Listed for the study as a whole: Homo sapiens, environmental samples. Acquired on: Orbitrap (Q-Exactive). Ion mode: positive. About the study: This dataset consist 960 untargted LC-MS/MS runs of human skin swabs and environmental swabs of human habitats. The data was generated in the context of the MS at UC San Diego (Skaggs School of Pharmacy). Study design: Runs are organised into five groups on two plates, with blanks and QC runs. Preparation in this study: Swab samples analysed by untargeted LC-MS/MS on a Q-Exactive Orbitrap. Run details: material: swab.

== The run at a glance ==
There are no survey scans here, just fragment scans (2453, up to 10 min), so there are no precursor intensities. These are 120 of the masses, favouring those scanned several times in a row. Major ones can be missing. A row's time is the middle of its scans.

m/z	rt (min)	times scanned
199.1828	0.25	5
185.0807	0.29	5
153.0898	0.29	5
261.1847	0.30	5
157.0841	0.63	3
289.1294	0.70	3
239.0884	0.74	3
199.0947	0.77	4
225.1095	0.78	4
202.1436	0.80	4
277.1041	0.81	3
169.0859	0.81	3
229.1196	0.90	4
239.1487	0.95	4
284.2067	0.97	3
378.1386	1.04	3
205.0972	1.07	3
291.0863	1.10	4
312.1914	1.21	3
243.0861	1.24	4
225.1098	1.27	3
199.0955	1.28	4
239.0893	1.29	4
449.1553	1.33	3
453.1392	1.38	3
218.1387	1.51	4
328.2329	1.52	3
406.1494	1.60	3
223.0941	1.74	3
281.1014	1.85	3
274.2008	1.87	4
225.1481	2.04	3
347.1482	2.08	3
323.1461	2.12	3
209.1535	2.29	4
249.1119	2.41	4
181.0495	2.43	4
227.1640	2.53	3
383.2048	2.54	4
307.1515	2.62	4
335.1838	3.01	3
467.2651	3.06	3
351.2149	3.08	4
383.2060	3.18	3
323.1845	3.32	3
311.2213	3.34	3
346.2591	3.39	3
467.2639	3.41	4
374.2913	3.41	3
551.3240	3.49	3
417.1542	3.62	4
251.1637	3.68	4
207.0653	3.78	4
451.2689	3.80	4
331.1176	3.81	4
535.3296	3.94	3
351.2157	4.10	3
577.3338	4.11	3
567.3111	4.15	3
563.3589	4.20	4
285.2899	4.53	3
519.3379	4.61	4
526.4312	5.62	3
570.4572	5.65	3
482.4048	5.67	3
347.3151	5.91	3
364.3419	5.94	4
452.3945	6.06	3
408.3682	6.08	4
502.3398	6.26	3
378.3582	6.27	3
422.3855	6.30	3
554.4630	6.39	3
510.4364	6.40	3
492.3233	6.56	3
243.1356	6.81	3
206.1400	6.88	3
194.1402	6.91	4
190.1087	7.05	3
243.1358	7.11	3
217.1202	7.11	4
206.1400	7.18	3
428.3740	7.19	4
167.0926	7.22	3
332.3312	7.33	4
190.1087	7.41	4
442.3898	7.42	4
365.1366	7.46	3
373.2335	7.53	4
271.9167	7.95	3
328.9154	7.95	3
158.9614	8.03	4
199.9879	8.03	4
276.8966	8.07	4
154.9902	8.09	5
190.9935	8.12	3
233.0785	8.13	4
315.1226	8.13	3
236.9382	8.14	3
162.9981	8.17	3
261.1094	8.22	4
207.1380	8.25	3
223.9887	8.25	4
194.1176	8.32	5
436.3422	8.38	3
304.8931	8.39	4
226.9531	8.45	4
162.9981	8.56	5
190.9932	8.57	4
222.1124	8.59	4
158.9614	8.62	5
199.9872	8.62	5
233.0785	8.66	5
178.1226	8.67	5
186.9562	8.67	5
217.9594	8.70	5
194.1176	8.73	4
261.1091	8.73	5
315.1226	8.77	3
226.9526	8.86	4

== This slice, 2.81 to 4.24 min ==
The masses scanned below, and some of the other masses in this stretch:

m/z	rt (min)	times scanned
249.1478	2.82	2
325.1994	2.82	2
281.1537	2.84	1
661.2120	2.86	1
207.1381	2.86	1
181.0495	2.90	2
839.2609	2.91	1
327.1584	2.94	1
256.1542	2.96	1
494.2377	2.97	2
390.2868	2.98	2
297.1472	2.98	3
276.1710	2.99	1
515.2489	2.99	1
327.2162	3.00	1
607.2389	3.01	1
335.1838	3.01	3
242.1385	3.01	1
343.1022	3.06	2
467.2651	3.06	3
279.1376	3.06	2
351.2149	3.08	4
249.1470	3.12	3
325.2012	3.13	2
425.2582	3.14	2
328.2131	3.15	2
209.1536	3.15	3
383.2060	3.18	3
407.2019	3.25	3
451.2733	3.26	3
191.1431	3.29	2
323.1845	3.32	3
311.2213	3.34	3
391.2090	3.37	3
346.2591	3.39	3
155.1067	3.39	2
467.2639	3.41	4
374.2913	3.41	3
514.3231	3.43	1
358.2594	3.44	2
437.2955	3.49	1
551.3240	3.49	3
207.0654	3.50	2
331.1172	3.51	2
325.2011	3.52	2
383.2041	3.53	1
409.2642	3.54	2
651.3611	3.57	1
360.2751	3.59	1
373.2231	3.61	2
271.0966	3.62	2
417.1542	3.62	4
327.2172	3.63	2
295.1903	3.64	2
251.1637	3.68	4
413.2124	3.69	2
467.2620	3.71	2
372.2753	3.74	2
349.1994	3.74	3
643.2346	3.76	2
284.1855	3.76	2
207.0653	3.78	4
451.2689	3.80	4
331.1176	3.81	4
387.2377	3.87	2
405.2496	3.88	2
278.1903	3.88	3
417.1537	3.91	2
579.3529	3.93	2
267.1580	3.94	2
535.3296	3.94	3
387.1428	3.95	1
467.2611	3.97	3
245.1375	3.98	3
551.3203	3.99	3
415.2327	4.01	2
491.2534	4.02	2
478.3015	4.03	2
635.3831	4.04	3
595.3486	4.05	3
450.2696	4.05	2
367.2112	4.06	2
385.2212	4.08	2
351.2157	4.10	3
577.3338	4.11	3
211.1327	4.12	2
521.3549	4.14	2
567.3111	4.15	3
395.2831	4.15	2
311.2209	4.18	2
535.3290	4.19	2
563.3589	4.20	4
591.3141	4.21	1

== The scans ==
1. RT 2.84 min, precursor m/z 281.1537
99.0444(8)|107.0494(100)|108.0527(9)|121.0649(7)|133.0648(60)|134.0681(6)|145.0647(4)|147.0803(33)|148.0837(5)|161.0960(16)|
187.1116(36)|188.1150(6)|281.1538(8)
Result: Ion formula C19H21O2+; adduct and structure open. Estimated probability 0.98.
Fragment ions:
- 281.1538: C19H21O2+ (precursor)
- 187.1116: C13H15O+ (C6H6O lost)
- 161.0960: C11H13O+
- 147.0803: C10H11O+
- 145.0647: C10H9O+
- 133.0648: C9H9O+
- 121.0649: C8H9O+
- 107.0494: C7H7O+
- 99.0444: C5H7O2+

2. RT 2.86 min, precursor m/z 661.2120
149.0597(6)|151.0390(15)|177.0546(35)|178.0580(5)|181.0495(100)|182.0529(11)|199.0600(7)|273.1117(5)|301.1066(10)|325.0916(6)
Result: Ion formula C32H37O15+; adduct and structure open. Estimated probability 0.98.
Fragment ions:
- 325.0916: C15H17O8+
- 301.1066: C17H17O5+
- 273.1117: C16H17O4+
- 199.0600: C9H11O5+
- 181.0495: C9H9O4+
- 177.0546: C10H9O3+
- 151.0390: C8H7O3+
- 149.0597: C9H9O2+

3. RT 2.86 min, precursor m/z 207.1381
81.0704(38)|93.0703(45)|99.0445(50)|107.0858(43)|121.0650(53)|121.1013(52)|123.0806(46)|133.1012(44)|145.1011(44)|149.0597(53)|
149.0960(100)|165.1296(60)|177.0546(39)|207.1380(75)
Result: C13H19O2+; most likely C13H18O2 as [M+H]+. No structure assigned. Estimated probability 0.92.
Fragment ions:
- 207.1380: C13H19O2+ (precursor)
- 149.0960: C10H13O+ (C3H6O lost)
- 149.0597: C9H9O2+ (C4H10 lost)
- 145.1011: C11H13+ (C2H6O2 lost)
- 133.1012: C10H13+ (C3H6O2 lost)
- 121.1013: C9H13+ (C4H6O2 lost)
- 121.0650: C8H9O+ (C5H10O lost)
- 107.0858: C8H11+
- 99.0445: C5H7O2+
- 93.0703: C7H9+
- 81.0704: C6H9+

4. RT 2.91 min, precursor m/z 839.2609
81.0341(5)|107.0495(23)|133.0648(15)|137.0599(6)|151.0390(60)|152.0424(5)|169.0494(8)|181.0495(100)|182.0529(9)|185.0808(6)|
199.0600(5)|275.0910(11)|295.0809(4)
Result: Ion formula C38H47O21+; adduct and structure open. Estimated probability 0.94. Class: Tannins.
Fragment ions:
- 295.0809: C14H15O7+
- 275.0910: C15H15O5+
- 199.0600: C9H11O5+
- 185.0808: C9H13O4+
- 181.0495: C9H9O4+
- 169.0494: C8H9O4+
- 151.0390: C8H7O3+
- 137.0599: C8H9O2+
- 133.0648: C9H9O+
- 107.0495: C7H7O+
- 81.0341: C5H5O+

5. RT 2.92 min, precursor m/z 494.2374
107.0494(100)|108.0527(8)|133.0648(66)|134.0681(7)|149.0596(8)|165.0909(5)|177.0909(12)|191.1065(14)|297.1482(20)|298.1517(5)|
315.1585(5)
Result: 1,7-bis(4-hydroxyphenyl)-5-[(2R,3R,4S,5S,6R)-3,4,5-trihydroxy-6-(hydroxymethyl)oxan-2-yl]oxyheptan-3-one, C25H32O9, [M+NH4]+, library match (level 2). SMILES O=C(CCc1ccc(O)cc1)CC(CCc1ccc(O)cc1)OC1OC(CO)C(O)C(O)C1O Regioisomers cannot be ruled out by MS2.
Fragment ions:
- 315.1585: C19H23O4+
- 297.1482: C19H21O3+
- 191.1065: C12H15O2+
- 177.0909: C11H13O2+
- 165.0909: C10H13O2+
- 149.0596: C9H9O2+
- 133.0648: C9H9O+
- 107.0494: C7H7O+

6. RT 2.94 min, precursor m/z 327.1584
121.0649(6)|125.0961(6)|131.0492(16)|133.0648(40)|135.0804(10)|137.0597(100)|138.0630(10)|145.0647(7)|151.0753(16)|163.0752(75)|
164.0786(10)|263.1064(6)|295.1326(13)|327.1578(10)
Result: Ion formula C20H23O4+; adduct and structure open. Estimated probability 1.00.
Fragment ions:
- 327.1578: C20H23O4+ (precursor)
- 295.1326: C19H19O3+ (CH4O lost)
- 263.1064: C18H15O2+
- 163.0752: C10H11O2+
- 151.0753: C9H11O2+
- 145.0647: C10H9O+
- 137.0597: C8H9O2+
- 135.0804: C9H11O+
- 133.0648: C9H9O+
- 131.0492: C9H7O+
- 121.0649: C8H9O+

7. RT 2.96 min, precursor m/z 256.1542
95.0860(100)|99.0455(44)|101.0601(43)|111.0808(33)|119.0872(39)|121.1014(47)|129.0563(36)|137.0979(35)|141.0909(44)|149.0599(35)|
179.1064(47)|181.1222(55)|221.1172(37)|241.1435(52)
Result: Ion formula C13H22NO4+; adduct and structure open. Estimated probability 0.99.
Fragment ions:
- 221.1172: C13H17O3+ (H2O + NH3 lost)
- 181.1222: C11H17O2+ (C2H5NO2 lost)
- 179.1064: C11H15O2+ (C2H7NO2 lost)
- 141.0909: C8H13O2+
- 121.1014: C9H13+
- 111.0808: C7H11O+
- 101.0601: C5H9O2+
- 95.0860: C7H11+

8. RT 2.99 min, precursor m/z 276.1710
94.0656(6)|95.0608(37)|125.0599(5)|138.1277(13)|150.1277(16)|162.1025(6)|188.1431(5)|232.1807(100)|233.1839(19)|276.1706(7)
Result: Ion formula C15H22N3O2+; adduct and structure open. Estimated probability 0.95.
Fragment ions:
- 276.1706: C15H22N3O2+ (precursor)
- 232.1807: C14H22N3+ (CO2 lost)
- 188.1431: C13H18N+ (C2H4N2O2 lost)
- 162.1025: C9H12N3+
- 150.1277: C10H16N+
- 138.1277: C9H16N+
- 125.0599: C7H9O2+
- 95.0608: C5H7N2+
- 94.0656: C6H8N+
Structure candidates for C15H21N3O2 [M+H]+, most likely first:
- CCCCCc1cccn1C(Cc1cnc[nH]1)C(=O)O (in silico) 0.12
- other 0.88

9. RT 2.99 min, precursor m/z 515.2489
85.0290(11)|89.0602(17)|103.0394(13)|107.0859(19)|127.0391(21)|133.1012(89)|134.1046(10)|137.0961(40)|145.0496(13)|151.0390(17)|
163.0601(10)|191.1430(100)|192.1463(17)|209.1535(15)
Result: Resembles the [M+H]+ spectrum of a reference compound (CC1=C(C=CC(C)OC2OC(CO)C(O)C(O)C2OC2OCC(O)(CO)C2O)C(C)(C)CC(=O)C1, m/z 503.2487); the precursor differs by +C. Formula C25H38O11, [M+H]+. The scaffold is a hypothesis.
Fragment ions:
- 209.1535: C13H21O2+
- 191.1430: C13H19O+
- 145.0496: C6H9O4+
- 137.0961: C9H13O+
- 133.1012: C10H13+
- 107.0859: C8H11+
- 85.0290: C4H5O2+

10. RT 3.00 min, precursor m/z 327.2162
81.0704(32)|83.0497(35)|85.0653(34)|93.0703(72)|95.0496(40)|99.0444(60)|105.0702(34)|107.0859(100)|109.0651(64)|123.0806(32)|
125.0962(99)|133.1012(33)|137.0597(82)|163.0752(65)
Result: C18H31O5+; most likely C18H30O5 as [M+H]+. No structure assigned. Estimated probability 0.95.
Fragment ions:
- 163.0752: C10H11O2+
- 137.0597: C8H9O2+
- 133.1012: C10H13+
- 109.0651: C7H9O+
- 107.0859: C8H11+
- 105.0702: C8H9+
- 99.0444: C5H7O2+
- 95.0496: C6H7O+
- 93.0703: C7H9+
- 85.0653: C5H9O+
- 83.0497: C5H7O+
- 81.0704: C6H9+

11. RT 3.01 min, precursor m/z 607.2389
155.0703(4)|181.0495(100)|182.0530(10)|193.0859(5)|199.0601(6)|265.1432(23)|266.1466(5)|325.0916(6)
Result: Ion formula C30H39O13+; adduct and structure open. Estimated probability 0.98.
Fragment ions:
- 325.0916: C15H17O8+
- 265.1432: C15H21O4+
- 199.0601: C9H11O5+
- 193.0859: C11H13O3+
- 181.0495: C9H9O4+
- 155.0703: C8H11O3+

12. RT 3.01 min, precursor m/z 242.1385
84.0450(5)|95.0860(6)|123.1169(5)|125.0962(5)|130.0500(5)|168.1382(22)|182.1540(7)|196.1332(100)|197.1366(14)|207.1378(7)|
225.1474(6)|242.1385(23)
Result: C12H20NO4+; most likely C12H19NO4 as [M+H]+. No structure assigned. Estimated probability 0.80.
Fragment ions:
- 242.1385: C12H20NO4+ (precursor)
- 196.1332: C11H18NO2+ (CH2O2 lost)
- 168.1382: C10H18NO+ (C2H2O3 lost)
- 130.0500: C5H8NO3+
- 123.1169: C9H15+
- 95.0860: C7H11+
- 84.0450: C4H6NO+
Structure candidates for C12H19NO4 [M+H]+, most likely first:
- CCC(C)(C)C(=O)C(=O)N1CCCC1C(=O)O 0.07
- CCCCCCC(=O)N1C(=O)CCC1C(=O)O (in silico) 0.04
- other 0.89

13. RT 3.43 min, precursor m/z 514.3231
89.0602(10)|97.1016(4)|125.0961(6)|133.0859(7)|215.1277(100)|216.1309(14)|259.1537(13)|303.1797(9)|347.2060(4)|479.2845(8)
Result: C23H48NO11+; most likely C23H44O11 as [M+NH4]+. No structure assigned. Estimated probability 0.80.
Fragment ions:
- 479.2845: C23H43O10+ (H2O + NH3 lost)
- 259.1537: C13H23O5+
- 215.1277: C11H19O4+
- 133.0859: C6H13O3+
- 97.1016: C7H13+
- 89.0602: C4H9O2+

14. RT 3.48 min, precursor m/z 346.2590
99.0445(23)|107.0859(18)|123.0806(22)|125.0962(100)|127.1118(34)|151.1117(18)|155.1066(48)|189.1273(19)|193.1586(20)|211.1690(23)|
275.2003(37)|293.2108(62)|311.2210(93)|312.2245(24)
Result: C18H36NO5+; most likely C18H32O5 as [M+NH4]+. No structure assigned. Estimated probability 0.90.
Fragment ions:
- 311.2210: C18H31O4+ (H2O + NH3 lost)
- 293.2108: C18H29O3+ (2 H2O + NH3 lost)
- 275.2003: C18H27O2+
- 211.1690: C13H23O2+
- 189.1273: C13H17O+
- 155.1066: C9H15O2+
- 151.1117: C10H15O+
- 127.1118: C8H15O+
- 107.0859: C8H11+
- 99.0445: C5H7O2+

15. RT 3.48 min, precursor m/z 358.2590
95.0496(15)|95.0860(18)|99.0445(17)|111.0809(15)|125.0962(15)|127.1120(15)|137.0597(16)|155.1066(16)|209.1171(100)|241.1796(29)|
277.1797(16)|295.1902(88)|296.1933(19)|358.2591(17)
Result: C19H36NO5+; most likely C19H32O5 as [M+NH4]+. No structure assigned. A better scan would help confirm this. Estimated probability 0.71.
Fragment ions:
- 358.2591: C19H36NO5+ (precursor)
- 295.1902: C17H27O4+
- 277.1797: C17H25O3+
- 241.1796: C14H25O3+
- 155.1066: C9H15O2+
- 137.0597: C8H9O2+
- 127.1120: C8H15O+
- 111.0809: C7H11O+
- 99.0445: C5H7O2+
- 95.0860: C7H11+
- 95.0496: C6H7O+

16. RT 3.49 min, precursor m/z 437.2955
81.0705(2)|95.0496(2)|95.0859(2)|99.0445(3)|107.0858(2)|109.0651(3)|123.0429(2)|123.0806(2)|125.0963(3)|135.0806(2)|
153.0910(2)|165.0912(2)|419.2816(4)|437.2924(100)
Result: Low-mass fragments fit 135.0806 C9H11O+, 109.0651 C7H9O+, 107.0858 C8H11+, 99.0445 C5H7O2+, 95.0859 C7H11+, 95.0496 C6H7O+, 81.0705 C6H9+.

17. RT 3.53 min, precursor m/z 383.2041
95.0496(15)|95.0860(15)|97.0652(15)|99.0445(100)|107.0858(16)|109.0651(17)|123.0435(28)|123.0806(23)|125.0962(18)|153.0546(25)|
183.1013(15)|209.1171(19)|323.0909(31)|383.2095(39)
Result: Tentative composition C18H32NaO7+. Another ion of the same compound would help confirm this. Estimated probability 0.51.
Fragment ions:
- 209.1171: C12H17O3+
- 183.1013: C10H15O3+
- 153.0546: C8H9O3+
- 123.0435: C7H7O2+
- 109.0651: C7H9O+
- 107.0858: C8H11+
- 99.0445: C5H7O2+
- 97.0652: C6H9O+
- 95.0860: C7H11+
- 95.0496: C6H7O+

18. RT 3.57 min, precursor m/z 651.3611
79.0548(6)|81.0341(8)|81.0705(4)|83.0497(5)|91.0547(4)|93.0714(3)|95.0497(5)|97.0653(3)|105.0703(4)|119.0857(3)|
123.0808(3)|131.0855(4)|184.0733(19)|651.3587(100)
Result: Low-mass fragments fit 131.0855 C10H11+, 119.0857 C9H11+, 105.0703 C8H9+, 97.0653 C6H9O+, 95.0497 C6H7O+, 91.0547 C7H7+, 83.0497 C5H7O+, 81.0705 C6H9+, 81.0341 C5H5O+, 79.0548 C6H7+. Commonly read as 91.0547 (benzyl or tropylium), though other structures fit.

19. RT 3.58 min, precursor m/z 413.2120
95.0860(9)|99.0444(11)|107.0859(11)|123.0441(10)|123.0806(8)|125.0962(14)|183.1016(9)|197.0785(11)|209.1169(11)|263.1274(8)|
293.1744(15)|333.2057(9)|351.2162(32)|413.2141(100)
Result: Low-mass fragments fit 123.0441 C7H7O2+, 107.0859 C8H11+, 99.0444 C5H7O2+, 95.0860 C7H11+.

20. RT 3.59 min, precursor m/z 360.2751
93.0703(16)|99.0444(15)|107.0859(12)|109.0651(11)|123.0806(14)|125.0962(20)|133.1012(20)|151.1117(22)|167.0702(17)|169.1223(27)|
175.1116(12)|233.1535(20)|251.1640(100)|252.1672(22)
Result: Tentative composition C19H38NO5+. The call may need more than this one scan. Estimated probability 0.52.
Fragment ions:
- 175.1116: C12H15O+
- 169.1223: C10H17O2+
- 167.0702: C9H11O3+
- 151.1117: C10H15O+
- 133.1012: C10H13+
- 109.0651: C7H9O+
- 107.0859: C8H11+
- 99.0444: C5H7O2+
- 93.0703: C7H9+

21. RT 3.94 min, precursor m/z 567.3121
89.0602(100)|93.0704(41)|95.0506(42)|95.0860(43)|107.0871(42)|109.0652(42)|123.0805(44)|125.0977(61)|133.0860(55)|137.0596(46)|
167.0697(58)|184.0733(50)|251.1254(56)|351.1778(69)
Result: Low-mass fragments fit 133.0860 C6H13O3+, 109.0652 C7H9O+, 95.0860 C7H11+, 93.0704 C7H9+, 89.0602 C4H9O2+. Commonly read as 133.0860 (polyethylene glycol unit), 89.0602 (polyethylene glycol unit), though other structures fit.

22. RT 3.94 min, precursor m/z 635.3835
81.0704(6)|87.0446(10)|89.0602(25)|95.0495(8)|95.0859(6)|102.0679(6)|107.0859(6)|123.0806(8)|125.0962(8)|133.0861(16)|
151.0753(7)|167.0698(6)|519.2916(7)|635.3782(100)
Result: Low-mass fragments fit 133.0861 C6H13O3+, 107.0859 C8H11+, 95.0859 C7H11+, 95.0495 C6H7O+, 89.0602 C4H9O2+, 87.0446 C4H7O2+, 81.0704 C6H9+. Commonly read as 133.0861 (polyethylene glycol unit), 89.0602 (polyethylene glycol unit), though other structures fit.

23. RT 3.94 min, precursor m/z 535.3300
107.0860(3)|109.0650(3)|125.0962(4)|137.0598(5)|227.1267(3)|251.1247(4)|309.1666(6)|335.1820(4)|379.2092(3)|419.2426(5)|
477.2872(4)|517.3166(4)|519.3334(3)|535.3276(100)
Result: Low-mass fragments fit 109.0650 C7H9O+, 107.0860 C8H11+.

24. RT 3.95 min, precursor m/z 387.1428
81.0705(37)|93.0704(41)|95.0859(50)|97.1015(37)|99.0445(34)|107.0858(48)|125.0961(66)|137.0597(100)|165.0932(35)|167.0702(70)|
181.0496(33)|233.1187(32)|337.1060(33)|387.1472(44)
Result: Tentative composition C21H23O7+. A better scan would help confirm this. Estimated probability 0.71.
Fragment ions:
- 387.1472: C21H23O7+ (precursor)
- 337.1060: C20H17O5+
- 181.0496: C9H9O4+
- 167.0702: C9H11O3+
- 137.0597: C8H9O2+
- 107.0858: C8H11+
- 99.0445: C5H7O2+
- 97.1015: C7H13+
- 95.0859: C7H11+
- 93.0704: C7H9+
- 81.0705: C6H9+

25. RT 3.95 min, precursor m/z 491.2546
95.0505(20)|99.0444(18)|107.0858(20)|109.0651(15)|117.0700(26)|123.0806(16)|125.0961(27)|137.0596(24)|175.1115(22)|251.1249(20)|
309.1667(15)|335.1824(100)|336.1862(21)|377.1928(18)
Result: Low-mass fragments fit 117.0700 C9H9+, 109.0651 C7H9O+, 107.0858 C8H11+, 99.0444 C5H7O2+.

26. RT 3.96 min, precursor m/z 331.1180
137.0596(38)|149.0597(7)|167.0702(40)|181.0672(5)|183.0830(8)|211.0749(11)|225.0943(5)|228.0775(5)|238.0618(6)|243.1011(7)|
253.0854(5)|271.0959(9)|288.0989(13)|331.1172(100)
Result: C18H19O6+; most likely C18H18O6 as [M+H]+. No structure assigned. Estimated probability 0.81.
Fragment ions:
- 331.1172: C18H19O6+ (precursor)
- 288.0989: C16H16O5+•
- 271.0959: C16H15O4+ (C2H4O2 lost)
- 253.0854: C16H13O3+ (C2H6O3 lost)
- 243.1011: C15H15O3+ (C3H4O3 lost)
- 238.0618: C15H10O3+•
- 228.0775: C14H12O3+•
- 211.0749: C14H11O2+
- 167.0702: C9H11O3+
- 149.0597: C9H9O2+
- 137.0596: C8H9O2+

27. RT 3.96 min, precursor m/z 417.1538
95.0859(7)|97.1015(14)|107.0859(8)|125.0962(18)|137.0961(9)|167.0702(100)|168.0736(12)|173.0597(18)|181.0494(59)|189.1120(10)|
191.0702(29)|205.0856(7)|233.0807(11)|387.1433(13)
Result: [M+H-H2O]+ of C22H26O9; best candidate, uncertain: Ciwujiatone, COc1cc(C(=O)C2COC(c3cc(OC)c(O)c(OC)c3)C2CO)cc(OC)c1O. Estimated probability 0.54. Class: Furanoid lignans.
Fragment ions:
- 387.1433: C21H23O7+ (CH2O lost)
- 233.0807: C13H13O4+
- 205.0856: C12H13O3+
- 191.0702: C11H11O3+
- 189.1120: C9H17O4+
- 181.0494: C9H9O4+
- 173.0597: C11H9O2+
- 167.0702: C9H11O3+
- 137.0961: C9H13O+
- 107.0859: C8H11+
- 97.1015: C7H13+
- 95.0859: C7H11+
Structure candidates for C22H26O9 [M+H-H2O]+, most likely first:
- Ciwujiatone, COc1cc(C(=O)C2COC(c3cc(OC)c(O)c(OC)c3)C2CO)cc(OC)c1O 0.54
- COc1cc(C2OCC3C2COC3(O)c2cc(OC)c(O)c(OC)c2)cc(OC)c1O (in silico) 0.03
- other 0.43

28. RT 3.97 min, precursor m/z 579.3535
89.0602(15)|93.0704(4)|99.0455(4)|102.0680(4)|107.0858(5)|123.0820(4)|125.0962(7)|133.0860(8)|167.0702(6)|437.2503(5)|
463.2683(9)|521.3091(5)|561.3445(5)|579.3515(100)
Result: Tentative composition C32H51O9+. A better scan would help confirm this. Estimated probability 0.81.
Fragment ions:
- 579.3515: C32H51O9+ (precursor)
- 561.3445: C32H49O8+ (H2O lost)
- 521.3091: C29H45O8+ (C3H6O lost)
- 463.2683: C26H39O7+
- 167.0702: C9H11O3+
- 107.0858: C8H11+
- 93.0704: C7H9+

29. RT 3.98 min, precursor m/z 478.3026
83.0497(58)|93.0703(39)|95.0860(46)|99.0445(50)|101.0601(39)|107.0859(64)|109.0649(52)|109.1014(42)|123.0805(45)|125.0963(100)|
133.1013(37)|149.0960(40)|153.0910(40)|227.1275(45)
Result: Tentative composition C23H44NO9+. Estimated probability 0.58.
Fragment ions:
- 227.1275: C12H19O4+
- 153.0910: C9H13O2+
- 149.0960: C10H13O+
- 133.1013: C10H13+
- 109.1014: C8H13+
- 109.0649: C7H9O+
- 107.0859: C8H11+
- 101.0601: C5H9O2+
- 99.0445: C5H7O2+
- 95.0860: C7H11+
- 93.0703: C7H9+
- 83.0497: C5H7O+

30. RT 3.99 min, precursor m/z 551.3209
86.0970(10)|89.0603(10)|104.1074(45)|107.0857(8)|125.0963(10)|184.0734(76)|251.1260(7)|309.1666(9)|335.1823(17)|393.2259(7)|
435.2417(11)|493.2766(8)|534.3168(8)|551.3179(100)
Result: Low-mass fragments fit 107.0857 C8H11+, 104.1074 C5H14NO+, 89.0603 C4H9O2+, 86.0970 C5H12N+. Commonly read as 104.1074 (choline), though other structures fit.

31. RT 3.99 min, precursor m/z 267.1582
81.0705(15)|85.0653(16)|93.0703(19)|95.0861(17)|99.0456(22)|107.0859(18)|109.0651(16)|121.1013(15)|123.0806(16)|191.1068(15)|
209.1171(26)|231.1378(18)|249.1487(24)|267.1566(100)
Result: Mass differences fit H2O to 249.1487, 2 H2O to 231.1378, C6H10O4 to 121.1013. Low-mass fragments fit 121.1013 C9H13+, 109.0651 C7H9O+, 107.0859 C8H11+, 95.0861 C7H11+, 93.0703 C7H9+, 85.0653 C5H9O+, 81.0705 C6H9+.

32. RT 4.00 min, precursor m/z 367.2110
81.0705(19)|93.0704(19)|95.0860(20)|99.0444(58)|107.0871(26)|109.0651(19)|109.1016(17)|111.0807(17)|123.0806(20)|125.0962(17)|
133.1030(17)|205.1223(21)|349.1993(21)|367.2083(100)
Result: Low-mass fragments fit 111.0807 C7H11O+, 109.1016 C8H13+, 109.0651 C7H9O+, 99.0444 C5H7O2+, 95.0860 C7H11+, 93.0704 C7H9+, 81.0705 C6H9+.

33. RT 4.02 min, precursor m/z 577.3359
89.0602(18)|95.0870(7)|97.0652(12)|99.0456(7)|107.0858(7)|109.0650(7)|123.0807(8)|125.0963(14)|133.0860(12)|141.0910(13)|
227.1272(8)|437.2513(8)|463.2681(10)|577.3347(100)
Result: Candidate ion formulas, none certain: C30H50NaO9+, score 0.09. Low-mass fragments fit 141.0910 C8H13O2+, 133.0860 C6H13O3+, 109.0650 C7H9O+, 107.0858 C8H11+, 97.0652 C6H9O+, 89.0602 C4H9O2+. Commonly read as 133.0860 (polyethylene glycol unit), 89.0602 (polyethylene glycol unit), though other structures fit.

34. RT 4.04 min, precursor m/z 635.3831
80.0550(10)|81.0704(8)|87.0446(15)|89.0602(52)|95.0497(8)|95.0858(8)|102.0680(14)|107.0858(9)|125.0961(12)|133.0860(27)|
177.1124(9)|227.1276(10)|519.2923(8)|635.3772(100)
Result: Low-mass fragments fit 133.0860 C6H13O3+, 107.0858 C8H11+, 95.0858 C7H11+, 95.0497 C6H7O+, 89.0602 C4H9O2+, 87.0446 C4H7O2+, 81.0704 C6H9+. Commonly read as 133.0860 (polyethylene glycol unit), 89.0602 (polyethylene glycol unit), though other structures fit.

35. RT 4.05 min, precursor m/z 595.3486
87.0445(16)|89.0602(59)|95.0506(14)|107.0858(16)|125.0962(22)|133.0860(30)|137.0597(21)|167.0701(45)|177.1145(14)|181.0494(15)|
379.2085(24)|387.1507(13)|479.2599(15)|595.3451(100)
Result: Low-mass fragments fit 133.0860 C6H13O3+, 107.0858 C8H11+, 89.0602 C4H9O2+, 87.0445 C4H7O2+. Commonly read as 133.0860 (polyethylene glycol unit), 89.0602 (polyethylene glycol unit), though other structures fit.

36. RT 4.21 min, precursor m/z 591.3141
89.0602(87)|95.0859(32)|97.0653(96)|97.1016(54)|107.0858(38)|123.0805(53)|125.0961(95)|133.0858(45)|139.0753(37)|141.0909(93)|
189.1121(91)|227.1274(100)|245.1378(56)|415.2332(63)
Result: Candidate ion formulas, none certain: C32H47O10+, score 0.18; C30H48NaO10+, score 0.08. Low-mass fragments fit 141.0909 C8H13O2+, 133.0858 C6H13O3+, 107.0858 C8H11+, 97.1016 C7H13+, 97.0653 C6H9O+, 95.0859 C7H11+, 89.0602 C4H9O2+. Commonly read as 133.0858 (polyethylene glycol unit), 89.0602 (polyethylene glycol unit), though other structures fit.

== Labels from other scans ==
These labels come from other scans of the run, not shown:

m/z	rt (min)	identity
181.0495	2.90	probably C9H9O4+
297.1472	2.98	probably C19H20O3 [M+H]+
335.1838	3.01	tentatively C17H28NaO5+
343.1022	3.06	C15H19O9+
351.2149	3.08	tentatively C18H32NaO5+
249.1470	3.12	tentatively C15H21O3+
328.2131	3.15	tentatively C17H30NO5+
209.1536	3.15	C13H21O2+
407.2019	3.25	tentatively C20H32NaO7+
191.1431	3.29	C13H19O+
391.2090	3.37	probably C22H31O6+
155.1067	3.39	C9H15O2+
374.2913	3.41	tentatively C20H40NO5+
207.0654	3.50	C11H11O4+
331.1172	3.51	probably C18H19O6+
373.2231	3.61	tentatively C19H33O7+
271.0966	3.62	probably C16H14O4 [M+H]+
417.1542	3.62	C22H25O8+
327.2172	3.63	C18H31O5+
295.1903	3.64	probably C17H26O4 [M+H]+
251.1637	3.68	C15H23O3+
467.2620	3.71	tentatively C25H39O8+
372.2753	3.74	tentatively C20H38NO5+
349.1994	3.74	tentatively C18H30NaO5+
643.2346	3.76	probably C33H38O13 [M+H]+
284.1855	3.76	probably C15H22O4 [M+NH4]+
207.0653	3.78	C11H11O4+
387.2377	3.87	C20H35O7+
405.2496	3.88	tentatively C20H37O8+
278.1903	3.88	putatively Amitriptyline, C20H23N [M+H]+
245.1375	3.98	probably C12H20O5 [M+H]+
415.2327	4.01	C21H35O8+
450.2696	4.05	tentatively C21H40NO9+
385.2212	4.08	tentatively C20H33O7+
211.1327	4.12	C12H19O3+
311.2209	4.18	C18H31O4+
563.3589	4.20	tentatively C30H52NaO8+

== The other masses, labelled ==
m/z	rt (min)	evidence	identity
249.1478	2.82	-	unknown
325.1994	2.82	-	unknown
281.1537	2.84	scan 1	C19H21O2+
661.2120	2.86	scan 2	C32H37O15+
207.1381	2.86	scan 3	probably C13H18O2 [M+H]+
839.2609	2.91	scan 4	C38H47O21+
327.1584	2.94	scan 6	C20H23O4+
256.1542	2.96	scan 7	C13H22NO4+
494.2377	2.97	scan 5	putatively 1,7-bis(4-hydroxyphenyl)-5-[(2R,3R,4S,5S,6R)-3,4,5-trihydroxy-6-(hydroxymethyl)oxan-2-yl]oxyheptan-3-one or an isomer, C25H32O9 [M+NH4]+
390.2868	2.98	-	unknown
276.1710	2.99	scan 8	C15H22N3O2+
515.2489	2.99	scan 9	probably C25H38O11 [M+H]+
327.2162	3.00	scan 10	probably C18H30O5 [M+H]+
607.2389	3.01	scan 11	C30H39O13+
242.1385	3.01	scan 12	probably C12H19NO4 [M+H]+
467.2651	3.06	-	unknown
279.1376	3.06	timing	probably [M+H-H2O]+ of the molecule that gives 297.1472 (C19H20O3)
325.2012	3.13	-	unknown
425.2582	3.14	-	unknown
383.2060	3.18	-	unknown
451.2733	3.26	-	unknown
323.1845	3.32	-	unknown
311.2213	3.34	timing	probably [M+H-H2O]+ of the molecule that gives 346.2591 (C18H32O5)
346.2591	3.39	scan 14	probably C18H32O5 [M+NH4]+
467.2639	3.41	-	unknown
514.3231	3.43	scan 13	probably C23H44O11 [M+NH4]+, in a PEG-type series, so probably a contaminant
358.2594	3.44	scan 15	probably C19H32O5 [M+NH4]+
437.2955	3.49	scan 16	unknown
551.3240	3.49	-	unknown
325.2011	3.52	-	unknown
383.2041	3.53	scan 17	tentatively C18H32NaO7+
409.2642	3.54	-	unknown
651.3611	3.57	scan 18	unknown
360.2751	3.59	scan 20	tentatively C19H38NO5+
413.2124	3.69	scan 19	unknown
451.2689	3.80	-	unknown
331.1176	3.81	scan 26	probably C18H18O6 [M+H]+
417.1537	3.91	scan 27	tentatively Ciwujiatone, C22H26O9 [M+H-H2O]+
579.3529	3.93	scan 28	tentatively C32H51O9+
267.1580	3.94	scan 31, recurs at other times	unknown (perhaps background, or a peak's tail)
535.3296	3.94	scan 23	unknown
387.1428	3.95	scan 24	tentatively C21H23O7+
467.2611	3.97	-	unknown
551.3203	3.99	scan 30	unknown
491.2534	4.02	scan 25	unknown
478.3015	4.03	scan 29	tentatively C23H44NO9+
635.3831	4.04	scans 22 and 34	unknown
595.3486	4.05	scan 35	unknown
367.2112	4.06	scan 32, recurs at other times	unknown (perhaps background, or a peak's tail)
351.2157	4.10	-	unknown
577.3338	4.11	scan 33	unknown
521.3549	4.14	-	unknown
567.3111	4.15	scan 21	unknown
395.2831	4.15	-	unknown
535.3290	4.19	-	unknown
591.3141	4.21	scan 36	unknown

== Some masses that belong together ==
- At 2.98 min, 2 masses probably come from one molecule, C19H20O3: 297.1472 [M+H]+ and 279.1376 [M+H-H2O]+.
- At 3.39 min, 2 masses probably come from one molecule, C18H32O5: 346.2591 [M+NH4]+ and 311.2213 [M+H-H2O]+.